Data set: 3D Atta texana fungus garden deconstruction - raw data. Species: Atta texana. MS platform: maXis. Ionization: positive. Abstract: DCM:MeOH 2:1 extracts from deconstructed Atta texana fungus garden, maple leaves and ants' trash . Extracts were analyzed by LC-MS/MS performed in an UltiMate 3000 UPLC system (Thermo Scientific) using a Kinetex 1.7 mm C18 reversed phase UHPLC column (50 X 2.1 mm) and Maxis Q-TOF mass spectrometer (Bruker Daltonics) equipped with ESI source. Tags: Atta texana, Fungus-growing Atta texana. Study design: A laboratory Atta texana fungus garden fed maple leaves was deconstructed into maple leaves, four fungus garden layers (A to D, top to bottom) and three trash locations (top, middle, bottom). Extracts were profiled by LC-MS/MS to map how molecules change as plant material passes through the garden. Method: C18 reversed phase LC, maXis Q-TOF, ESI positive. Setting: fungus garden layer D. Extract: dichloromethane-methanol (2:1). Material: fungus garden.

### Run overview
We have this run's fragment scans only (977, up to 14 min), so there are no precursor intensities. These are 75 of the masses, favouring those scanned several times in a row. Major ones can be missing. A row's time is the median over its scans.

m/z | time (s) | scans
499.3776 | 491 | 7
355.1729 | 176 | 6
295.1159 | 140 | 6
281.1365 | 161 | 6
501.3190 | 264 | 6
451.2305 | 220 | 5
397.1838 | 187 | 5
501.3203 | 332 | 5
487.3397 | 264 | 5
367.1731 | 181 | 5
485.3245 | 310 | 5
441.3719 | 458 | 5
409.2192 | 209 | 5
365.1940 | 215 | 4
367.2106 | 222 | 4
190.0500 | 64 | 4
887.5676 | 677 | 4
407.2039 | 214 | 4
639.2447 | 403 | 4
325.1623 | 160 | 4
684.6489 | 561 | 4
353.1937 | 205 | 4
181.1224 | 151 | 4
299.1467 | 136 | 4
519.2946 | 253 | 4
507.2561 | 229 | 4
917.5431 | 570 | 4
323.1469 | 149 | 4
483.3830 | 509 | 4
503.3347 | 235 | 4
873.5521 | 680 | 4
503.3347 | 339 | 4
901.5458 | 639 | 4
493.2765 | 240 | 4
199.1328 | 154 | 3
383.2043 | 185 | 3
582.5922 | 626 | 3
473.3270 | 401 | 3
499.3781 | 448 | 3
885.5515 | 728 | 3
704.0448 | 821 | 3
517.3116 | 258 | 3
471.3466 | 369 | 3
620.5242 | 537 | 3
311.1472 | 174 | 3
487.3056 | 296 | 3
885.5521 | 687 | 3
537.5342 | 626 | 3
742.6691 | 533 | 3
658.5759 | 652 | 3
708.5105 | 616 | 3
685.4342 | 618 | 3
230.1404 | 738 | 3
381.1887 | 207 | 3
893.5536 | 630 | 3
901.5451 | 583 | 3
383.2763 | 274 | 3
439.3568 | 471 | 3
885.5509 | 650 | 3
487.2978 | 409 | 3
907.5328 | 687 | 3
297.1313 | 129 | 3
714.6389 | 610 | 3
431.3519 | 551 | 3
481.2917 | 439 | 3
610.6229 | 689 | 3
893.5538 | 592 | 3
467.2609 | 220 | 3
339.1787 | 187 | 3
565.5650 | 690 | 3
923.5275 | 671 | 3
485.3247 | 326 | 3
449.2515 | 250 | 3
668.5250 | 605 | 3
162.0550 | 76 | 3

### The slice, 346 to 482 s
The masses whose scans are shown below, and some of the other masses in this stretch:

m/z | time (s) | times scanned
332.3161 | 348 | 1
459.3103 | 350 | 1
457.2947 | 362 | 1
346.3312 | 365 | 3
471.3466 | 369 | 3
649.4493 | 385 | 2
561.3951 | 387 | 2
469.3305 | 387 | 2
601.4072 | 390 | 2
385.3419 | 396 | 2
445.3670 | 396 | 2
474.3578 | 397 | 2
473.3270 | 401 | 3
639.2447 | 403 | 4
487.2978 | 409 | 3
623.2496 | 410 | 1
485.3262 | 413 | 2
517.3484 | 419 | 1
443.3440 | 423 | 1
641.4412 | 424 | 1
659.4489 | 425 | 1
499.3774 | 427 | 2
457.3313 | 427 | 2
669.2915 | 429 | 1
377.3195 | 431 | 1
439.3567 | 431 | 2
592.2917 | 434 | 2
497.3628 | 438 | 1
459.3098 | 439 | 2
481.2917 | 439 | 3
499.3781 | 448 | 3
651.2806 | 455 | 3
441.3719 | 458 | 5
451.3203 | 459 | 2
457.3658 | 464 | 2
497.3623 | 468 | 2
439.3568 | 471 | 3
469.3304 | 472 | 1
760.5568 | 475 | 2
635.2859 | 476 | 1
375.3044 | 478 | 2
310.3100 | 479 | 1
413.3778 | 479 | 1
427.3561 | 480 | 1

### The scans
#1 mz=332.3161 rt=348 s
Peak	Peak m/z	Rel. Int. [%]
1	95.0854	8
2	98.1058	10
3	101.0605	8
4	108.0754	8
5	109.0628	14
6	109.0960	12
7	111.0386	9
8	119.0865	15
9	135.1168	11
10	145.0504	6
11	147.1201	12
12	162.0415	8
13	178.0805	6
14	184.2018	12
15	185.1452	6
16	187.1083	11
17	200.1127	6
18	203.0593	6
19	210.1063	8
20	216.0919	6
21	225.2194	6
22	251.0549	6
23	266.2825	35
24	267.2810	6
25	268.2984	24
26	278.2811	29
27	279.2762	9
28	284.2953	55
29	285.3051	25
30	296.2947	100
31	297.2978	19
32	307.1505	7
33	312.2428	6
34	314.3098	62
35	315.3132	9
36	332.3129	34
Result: Tentative composition C19H42NO3+. A better scan would help confirm this.

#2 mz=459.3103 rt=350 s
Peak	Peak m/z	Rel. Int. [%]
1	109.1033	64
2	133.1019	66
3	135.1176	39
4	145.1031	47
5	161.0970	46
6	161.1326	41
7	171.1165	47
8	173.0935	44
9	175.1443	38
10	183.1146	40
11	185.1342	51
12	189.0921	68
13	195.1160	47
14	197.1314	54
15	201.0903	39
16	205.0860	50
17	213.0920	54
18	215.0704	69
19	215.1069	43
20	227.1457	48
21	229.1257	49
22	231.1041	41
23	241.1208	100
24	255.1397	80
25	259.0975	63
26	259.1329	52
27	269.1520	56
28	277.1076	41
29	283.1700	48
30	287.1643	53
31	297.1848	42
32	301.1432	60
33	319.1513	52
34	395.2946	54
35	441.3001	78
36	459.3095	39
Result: Composition C28H43O5+; not identified further.
Peak formulas, by exact mass:
- 135.1176 = C10H15+
- 161.1326 = C12H17+
- 171.1165 = C13H15+
- 195.1160 = C15H15+
- 197.1314 = C15H17+
- 201.0903 = C13H13O2+
- 205.0860 = C12H13O3+
- 215.0704 = C13H11O3+
- 215.1069 = C14H15O2+
- 241.1208 = C16H17O2+
- 259.0975 = C15H15O4+
- 259.1329 = C16H19O3+
- 269.1520 = C18H21O2+
- 277.1076 = C15H17O5+
- 283.1700 = C19H23O2+
- 287.1643 = C18H23O3+
- 297.1848 = C20H25O2+
- 301.1432 = C18H21O4+
- 395.2946 = C27H39O2+ (loss of CH2O2 + H2O)
- 441.3001 = C28H41O4+ (loss of H2O)
- 459.3095 = C28H43O5+ (precursor)
Ranked candidates for C28H42O5 [M+H]+:
- 19% Sominone, CC1=C(CO)C(=O)OC(C(C)C2CCC3C4CC=C5CC(O)CC(O)C5(C)C4CCC23C)C1
- 4% CC1=C(CO)C(=O)OC(C(C)C2CCC3C4CCC5CC(O)CC(=O)C5(C)C4CCC23C)C1
- 77% not listed

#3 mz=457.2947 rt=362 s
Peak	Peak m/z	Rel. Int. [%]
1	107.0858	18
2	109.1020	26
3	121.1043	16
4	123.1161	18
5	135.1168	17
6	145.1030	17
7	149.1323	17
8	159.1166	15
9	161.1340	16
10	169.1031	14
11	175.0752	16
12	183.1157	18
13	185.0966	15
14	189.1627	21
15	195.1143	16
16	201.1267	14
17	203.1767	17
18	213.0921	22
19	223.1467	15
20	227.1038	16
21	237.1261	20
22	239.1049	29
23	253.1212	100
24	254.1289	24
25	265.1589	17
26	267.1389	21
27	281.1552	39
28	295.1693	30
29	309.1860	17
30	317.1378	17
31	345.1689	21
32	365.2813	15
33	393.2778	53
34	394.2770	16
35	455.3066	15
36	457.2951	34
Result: Composition C28H41O5+; not identified further.
Peak formulas, by exact mass:
- 107.0858 = C8H11+
- 109.1020 = C8H13+
- 123.1161 = C9H15+
- 135.1168 = C10H15+
- 149.1323 = C11H17+
- 159.1166 = C12H15+
- 175.0752 = C11H11O2+
- 183.1157 = C14H15+
- 185.0966 = C13H13O+
- 189.1627 = C14H21+
- 201.1267 = C14H17O+
- 237.1261 = C17H17O+
- 253.1212 = C17H17O2+
- 254.1289 = C17H18O2+•
- 265.1589 = C19H21O+
- 267.1389 = C18H19O2+
- 295.1693 = C20H23O2+
- 309.1860 = C21H25O2+
- 317.1378 = C18H21O5+
- 345.1689 = C20H25O5+
- 393.2778 = C27H37O2+ (loss of CH2O2 + H2O)
- 457.2951 = C28H41O5+ (precursor)

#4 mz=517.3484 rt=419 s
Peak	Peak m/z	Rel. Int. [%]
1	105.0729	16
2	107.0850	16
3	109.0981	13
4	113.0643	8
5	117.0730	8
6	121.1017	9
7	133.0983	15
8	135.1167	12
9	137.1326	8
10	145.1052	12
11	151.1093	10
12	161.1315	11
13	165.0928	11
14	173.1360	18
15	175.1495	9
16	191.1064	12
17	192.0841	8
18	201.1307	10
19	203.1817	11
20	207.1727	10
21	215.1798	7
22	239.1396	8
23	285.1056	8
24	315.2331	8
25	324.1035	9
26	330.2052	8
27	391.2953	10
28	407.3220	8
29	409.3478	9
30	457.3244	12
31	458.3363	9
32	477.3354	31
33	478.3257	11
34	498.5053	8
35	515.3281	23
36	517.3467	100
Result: Tentative composition C29H50NaO6+.

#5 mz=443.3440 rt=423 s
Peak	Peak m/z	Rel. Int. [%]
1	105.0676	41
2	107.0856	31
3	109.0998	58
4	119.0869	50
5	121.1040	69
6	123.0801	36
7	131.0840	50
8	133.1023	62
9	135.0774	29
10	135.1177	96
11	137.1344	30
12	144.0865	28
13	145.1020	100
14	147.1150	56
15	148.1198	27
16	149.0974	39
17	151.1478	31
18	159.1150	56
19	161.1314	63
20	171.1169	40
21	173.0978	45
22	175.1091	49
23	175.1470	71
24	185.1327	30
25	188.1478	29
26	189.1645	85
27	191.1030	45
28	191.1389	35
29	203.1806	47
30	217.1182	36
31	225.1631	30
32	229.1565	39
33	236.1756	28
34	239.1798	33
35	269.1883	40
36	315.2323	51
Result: Fragments with one fitting formula: 171.1169 C13H15+, 151.1478 C11H19+, 107.0856 C8H11+.

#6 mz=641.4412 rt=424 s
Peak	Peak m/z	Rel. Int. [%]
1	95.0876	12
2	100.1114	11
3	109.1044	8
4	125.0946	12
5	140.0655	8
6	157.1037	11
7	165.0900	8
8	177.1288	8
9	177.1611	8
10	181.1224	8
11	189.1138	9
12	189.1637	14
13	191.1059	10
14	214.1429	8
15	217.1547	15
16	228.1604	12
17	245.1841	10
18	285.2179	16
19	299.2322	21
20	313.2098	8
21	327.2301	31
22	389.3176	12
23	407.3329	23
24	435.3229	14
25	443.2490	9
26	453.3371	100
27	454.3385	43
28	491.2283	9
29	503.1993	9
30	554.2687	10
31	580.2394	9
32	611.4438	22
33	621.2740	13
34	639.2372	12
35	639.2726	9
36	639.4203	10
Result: Composition C39H61O7+; not identified further. A better scan would help confirm this.

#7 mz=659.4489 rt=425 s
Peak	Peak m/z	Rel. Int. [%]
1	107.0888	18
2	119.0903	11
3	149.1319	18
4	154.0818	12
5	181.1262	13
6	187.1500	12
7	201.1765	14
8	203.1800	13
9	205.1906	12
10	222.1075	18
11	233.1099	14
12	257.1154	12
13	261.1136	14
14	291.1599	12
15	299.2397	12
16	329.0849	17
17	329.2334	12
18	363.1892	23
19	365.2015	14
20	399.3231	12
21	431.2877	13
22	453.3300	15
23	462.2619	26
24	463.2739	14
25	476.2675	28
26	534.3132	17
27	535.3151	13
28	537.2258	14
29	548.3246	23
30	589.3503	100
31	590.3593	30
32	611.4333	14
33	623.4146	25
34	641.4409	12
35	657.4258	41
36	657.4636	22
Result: Precursor loses H2O to 641.4409. Fragments with one fitting formula: 149.1319 C11H17+.

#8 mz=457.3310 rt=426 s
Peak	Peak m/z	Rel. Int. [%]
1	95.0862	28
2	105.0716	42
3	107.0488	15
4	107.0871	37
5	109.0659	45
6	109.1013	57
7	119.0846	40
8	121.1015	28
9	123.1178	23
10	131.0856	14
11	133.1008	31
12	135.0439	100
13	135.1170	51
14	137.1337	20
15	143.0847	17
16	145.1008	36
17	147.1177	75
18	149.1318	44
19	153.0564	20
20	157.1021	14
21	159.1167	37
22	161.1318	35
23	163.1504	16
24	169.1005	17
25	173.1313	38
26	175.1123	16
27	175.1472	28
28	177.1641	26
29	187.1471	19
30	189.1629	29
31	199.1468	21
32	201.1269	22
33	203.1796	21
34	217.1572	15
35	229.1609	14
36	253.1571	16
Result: Composition C29H45O4+; not identified further. A better scan would help confirm this.
Peak formulas, by exact mass:
- 95.0862 = C7H11+
- 107.0488 = C7H7O+
- 109.1013 = C8H13+
- 119.0846 = C9H11+
- 121.1015 = C9H13+
- 131.0856 = C10H11+
- 135.0439 = C8H7O2+
- 135.1170 = C10H15+
- 143.0847 = C11H11+
- 145.1008 = C11H13+
- 147.1177 = C11H15+
- 149.1318 = C11H17+
- 159.1167 = C12H15+
- 161.1318 = C12H17+
- 169.1005 = C13H13+
- 173.1313 = C13H17+
- 175.1123 = C12H15O+
- 175.1472 = C13H19+
- 177.1641 = C13H21+
- 187.1471 = C14H19+
- 189.1629 = C14H21+
- 201.1269 = C14H17O+
- 203.1796 = C15H23+

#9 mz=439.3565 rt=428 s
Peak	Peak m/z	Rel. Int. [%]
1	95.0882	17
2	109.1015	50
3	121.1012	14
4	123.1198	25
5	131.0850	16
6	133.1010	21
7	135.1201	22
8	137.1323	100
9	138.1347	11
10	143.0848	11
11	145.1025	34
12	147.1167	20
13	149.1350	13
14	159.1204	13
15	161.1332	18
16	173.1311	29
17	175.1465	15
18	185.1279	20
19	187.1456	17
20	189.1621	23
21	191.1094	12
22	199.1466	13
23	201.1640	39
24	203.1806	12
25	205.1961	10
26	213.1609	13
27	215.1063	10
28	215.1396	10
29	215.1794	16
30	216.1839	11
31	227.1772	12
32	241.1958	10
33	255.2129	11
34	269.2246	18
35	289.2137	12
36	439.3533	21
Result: Composition C30H47O2+; not identified further.

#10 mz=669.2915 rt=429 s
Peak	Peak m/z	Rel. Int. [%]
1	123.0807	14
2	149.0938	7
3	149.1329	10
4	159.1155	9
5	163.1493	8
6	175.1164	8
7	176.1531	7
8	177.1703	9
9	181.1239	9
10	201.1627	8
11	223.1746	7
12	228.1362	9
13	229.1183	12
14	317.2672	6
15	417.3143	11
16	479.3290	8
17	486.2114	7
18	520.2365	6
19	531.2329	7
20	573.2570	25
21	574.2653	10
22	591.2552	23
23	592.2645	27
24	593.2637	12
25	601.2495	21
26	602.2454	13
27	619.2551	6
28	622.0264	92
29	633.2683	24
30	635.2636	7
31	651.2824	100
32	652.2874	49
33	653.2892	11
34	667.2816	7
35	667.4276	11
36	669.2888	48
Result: Tentative composition C37H41N4O8+.
Peak formulas, by exact mass:
- 123.0807 = C8H11O+
- 149.1329 = C11H17+
- 177.1703 = C7H21N4O+
- 201.1627 = C15H21+
- 229.1183 = C10H17N2O4+
- 486.2114 = C26H32NO8+
- 520.2365 = C36H30N3O+
- 573.2570 = C33H37N2O7+ (loss of C4H4N2O)
- 591.2552 = C32H37N3O8+•
- 592.2645 = C32H38N3O8+ (loss of C5H3N)
- 593.2637 = C36H37N2O6+ (loss of CH4N2O2)
- 619.2551 = C36H35N4O6+
- 633.2683 = C37H37N4O6+ (loss of 2 H2O)
- 651.2824 = C37H39N4O7+ (loss of H2O)

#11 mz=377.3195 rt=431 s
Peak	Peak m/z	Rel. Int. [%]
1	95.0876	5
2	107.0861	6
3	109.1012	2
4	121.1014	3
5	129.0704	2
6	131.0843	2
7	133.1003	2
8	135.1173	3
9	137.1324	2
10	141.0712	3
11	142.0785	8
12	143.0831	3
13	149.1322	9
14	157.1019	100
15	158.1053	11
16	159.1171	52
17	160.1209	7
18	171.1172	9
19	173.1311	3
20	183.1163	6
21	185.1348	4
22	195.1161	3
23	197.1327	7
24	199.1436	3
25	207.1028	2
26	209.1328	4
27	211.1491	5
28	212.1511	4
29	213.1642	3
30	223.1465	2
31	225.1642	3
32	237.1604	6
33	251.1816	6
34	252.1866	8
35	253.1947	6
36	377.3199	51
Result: Tentative composition C28H41+.
Peak formulas, by exact mass:
- 107.0861 = C8H11+
- 149.1322 = C11H17+
- 157.1019 = C12H13+
- 159.1171 = C12H15+
- 171.1172 = C13H15+
- 183.1163 = C14H15+
- 197.1327 = C15H17+
- 253.1947 = C19H25+
- 377.3199 = C28H41+ (precursor)

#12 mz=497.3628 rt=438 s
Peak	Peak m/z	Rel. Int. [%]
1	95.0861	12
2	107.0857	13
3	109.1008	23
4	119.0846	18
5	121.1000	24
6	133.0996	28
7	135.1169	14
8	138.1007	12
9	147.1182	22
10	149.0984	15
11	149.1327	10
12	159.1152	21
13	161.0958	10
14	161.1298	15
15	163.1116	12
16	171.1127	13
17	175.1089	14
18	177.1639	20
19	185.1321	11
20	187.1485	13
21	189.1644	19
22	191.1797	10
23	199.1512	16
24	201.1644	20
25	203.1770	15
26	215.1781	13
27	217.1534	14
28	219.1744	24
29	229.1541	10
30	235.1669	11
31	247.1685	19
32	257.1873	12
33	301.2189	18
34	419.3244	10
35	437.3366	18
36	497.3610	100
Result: Composition C32H49O4+; not identified further.

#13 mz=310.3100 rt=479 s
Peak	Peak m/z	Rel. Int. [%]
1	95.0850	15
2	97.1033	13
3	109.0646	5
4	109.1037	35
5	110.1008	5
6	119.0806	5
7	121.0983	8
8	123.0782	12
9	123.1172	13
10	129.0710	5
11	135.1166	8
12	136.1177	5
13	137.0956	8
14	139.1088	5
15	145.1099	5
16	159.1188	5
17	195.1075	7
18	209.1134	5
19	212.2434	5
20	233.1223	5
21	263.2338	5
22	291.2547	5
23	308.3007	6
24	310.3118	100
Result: Tentative composition C20H40NO+.

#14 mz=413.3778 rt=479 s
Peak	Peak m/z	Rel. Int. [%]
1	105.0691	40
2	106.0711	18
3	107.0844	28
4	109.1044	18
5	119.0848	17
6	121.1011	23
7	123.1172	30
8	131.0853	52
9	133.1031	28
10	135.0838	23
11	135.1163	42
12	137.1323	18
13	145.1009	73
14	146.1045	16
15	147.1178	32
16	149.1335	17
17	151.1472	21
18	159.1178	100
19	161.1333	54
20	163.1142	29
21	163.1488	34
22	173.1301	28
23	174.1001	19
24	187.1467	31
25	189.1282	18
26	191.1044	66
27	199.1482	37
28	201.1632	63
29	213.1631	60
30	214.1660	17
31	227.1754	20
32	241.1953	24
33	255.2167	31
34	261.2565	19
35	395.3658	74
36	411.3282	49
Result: Composition C29H49O+; not identified further.

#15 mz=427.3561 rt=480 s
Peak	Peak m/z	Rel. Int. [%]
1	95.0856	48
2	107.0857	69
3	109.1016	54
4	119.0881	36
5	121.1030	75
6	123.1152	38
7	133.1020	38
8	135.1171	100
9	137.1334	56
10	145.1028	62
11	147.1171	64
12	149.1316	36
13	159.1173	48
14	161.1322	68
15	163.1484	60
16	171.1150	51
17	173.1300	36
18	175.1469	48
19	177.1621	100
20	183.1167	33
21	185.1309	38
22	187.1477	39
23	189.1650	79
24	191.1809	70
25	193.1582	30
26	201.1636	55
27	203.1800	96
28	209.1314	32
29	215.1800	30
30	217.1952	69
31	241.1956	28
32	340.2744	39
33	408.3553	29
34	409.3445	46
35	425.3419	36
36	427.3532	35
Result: Composition C29H47O2+; not identified further. A better scan would help confirm this.
Peak formulas, by exact mass:
- 95.0856 = C7H11+
- 107.0857 = C8H11+
- 109.1016 = C8H13+
- 135.1171 = C10H15+
- 147.1171 = C11H15+
- 149.1316 = C11H17+
- 159.1173 = C12H15+
- 161.1322 = C12H17+
- 163.1484 = C12H19+
- 183.1167 = C14H15+
- 187.1477 = C14H19+
- 193.1582 = C13H21O+
- 201.1636 = C15H21+
- 203.1800 = C15H23+
- 209.1314 = C16H17+
- 215.1800 = C16H23+
- 217.1952 = C16H25+
- 241.1956 = C18H25+
- 340.2744 = C24H36O+•
- 409.3445 = C29H45O+ (loss of H2O)
- 427.3532 = C29H47O2+ (precursor)

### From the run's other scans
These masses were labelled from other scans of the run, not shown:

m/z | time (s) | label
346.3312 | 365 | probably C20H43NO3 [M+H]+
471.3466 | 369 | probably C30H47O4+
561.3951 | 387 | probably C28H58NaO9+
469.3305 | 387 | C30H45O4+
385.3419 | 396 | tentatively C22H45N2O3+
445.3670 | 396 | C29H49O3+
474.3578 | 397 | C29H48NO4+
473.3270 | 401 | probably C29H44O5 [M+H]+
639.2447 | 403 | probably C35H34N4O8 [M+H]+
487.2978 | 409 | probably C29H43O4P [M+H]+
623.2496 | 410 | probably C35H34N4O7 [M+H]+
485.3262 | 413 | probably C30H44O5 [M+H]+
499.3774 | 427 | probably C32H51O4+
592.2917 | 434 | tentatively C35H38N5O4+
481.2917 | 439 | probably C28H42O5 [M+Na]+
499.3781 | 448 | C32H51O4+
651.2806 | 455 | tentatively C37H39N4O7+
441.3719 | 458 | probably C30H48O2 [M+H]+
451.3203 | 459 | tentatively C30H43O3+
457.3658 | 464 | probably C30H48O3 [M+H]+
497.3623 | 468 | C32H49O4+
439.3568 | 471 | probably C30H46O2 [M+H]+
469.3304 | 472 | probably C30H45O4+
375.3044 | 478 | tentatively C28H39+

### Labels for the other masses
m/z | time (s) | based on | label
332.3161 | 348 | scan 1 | tentatively C19H42NO3+
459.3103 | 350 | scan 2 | C28H43O5+
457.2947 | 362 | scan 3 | C28H41O5+
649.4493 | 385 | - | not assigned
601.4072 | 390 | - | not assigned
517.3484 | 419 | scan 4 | tentatively C29H50NaO6+
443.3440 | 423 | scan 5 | not assigned
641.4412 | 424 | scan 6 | probably C39H61O7+
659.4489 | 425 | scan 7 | not assigned
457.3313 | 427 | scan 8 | probably C29H45O4+
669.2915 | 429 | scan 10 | tentatively C37H41N4O8+
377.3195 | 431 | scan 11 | tentatively C28H41+
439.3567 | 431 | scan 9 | probably C30H47O2+
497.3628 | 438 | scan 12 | probably C32H49O4+
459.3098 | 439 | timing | probably [M+H]+ of the molecule that gives 481.2917 (C28H42O5)
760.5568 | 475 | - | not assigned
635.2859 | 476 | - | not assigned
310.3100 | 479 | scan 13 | tentatively C20H40NO+
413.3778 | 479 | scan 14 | probably C29H49O+
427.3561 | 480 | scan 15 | probably C29H47O2+

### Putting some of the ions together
- At 439 s, 2 masses probably come from one molecule, C28H42O5: 481.2917 [M+Na]+ and 459.3098 [M+H]+.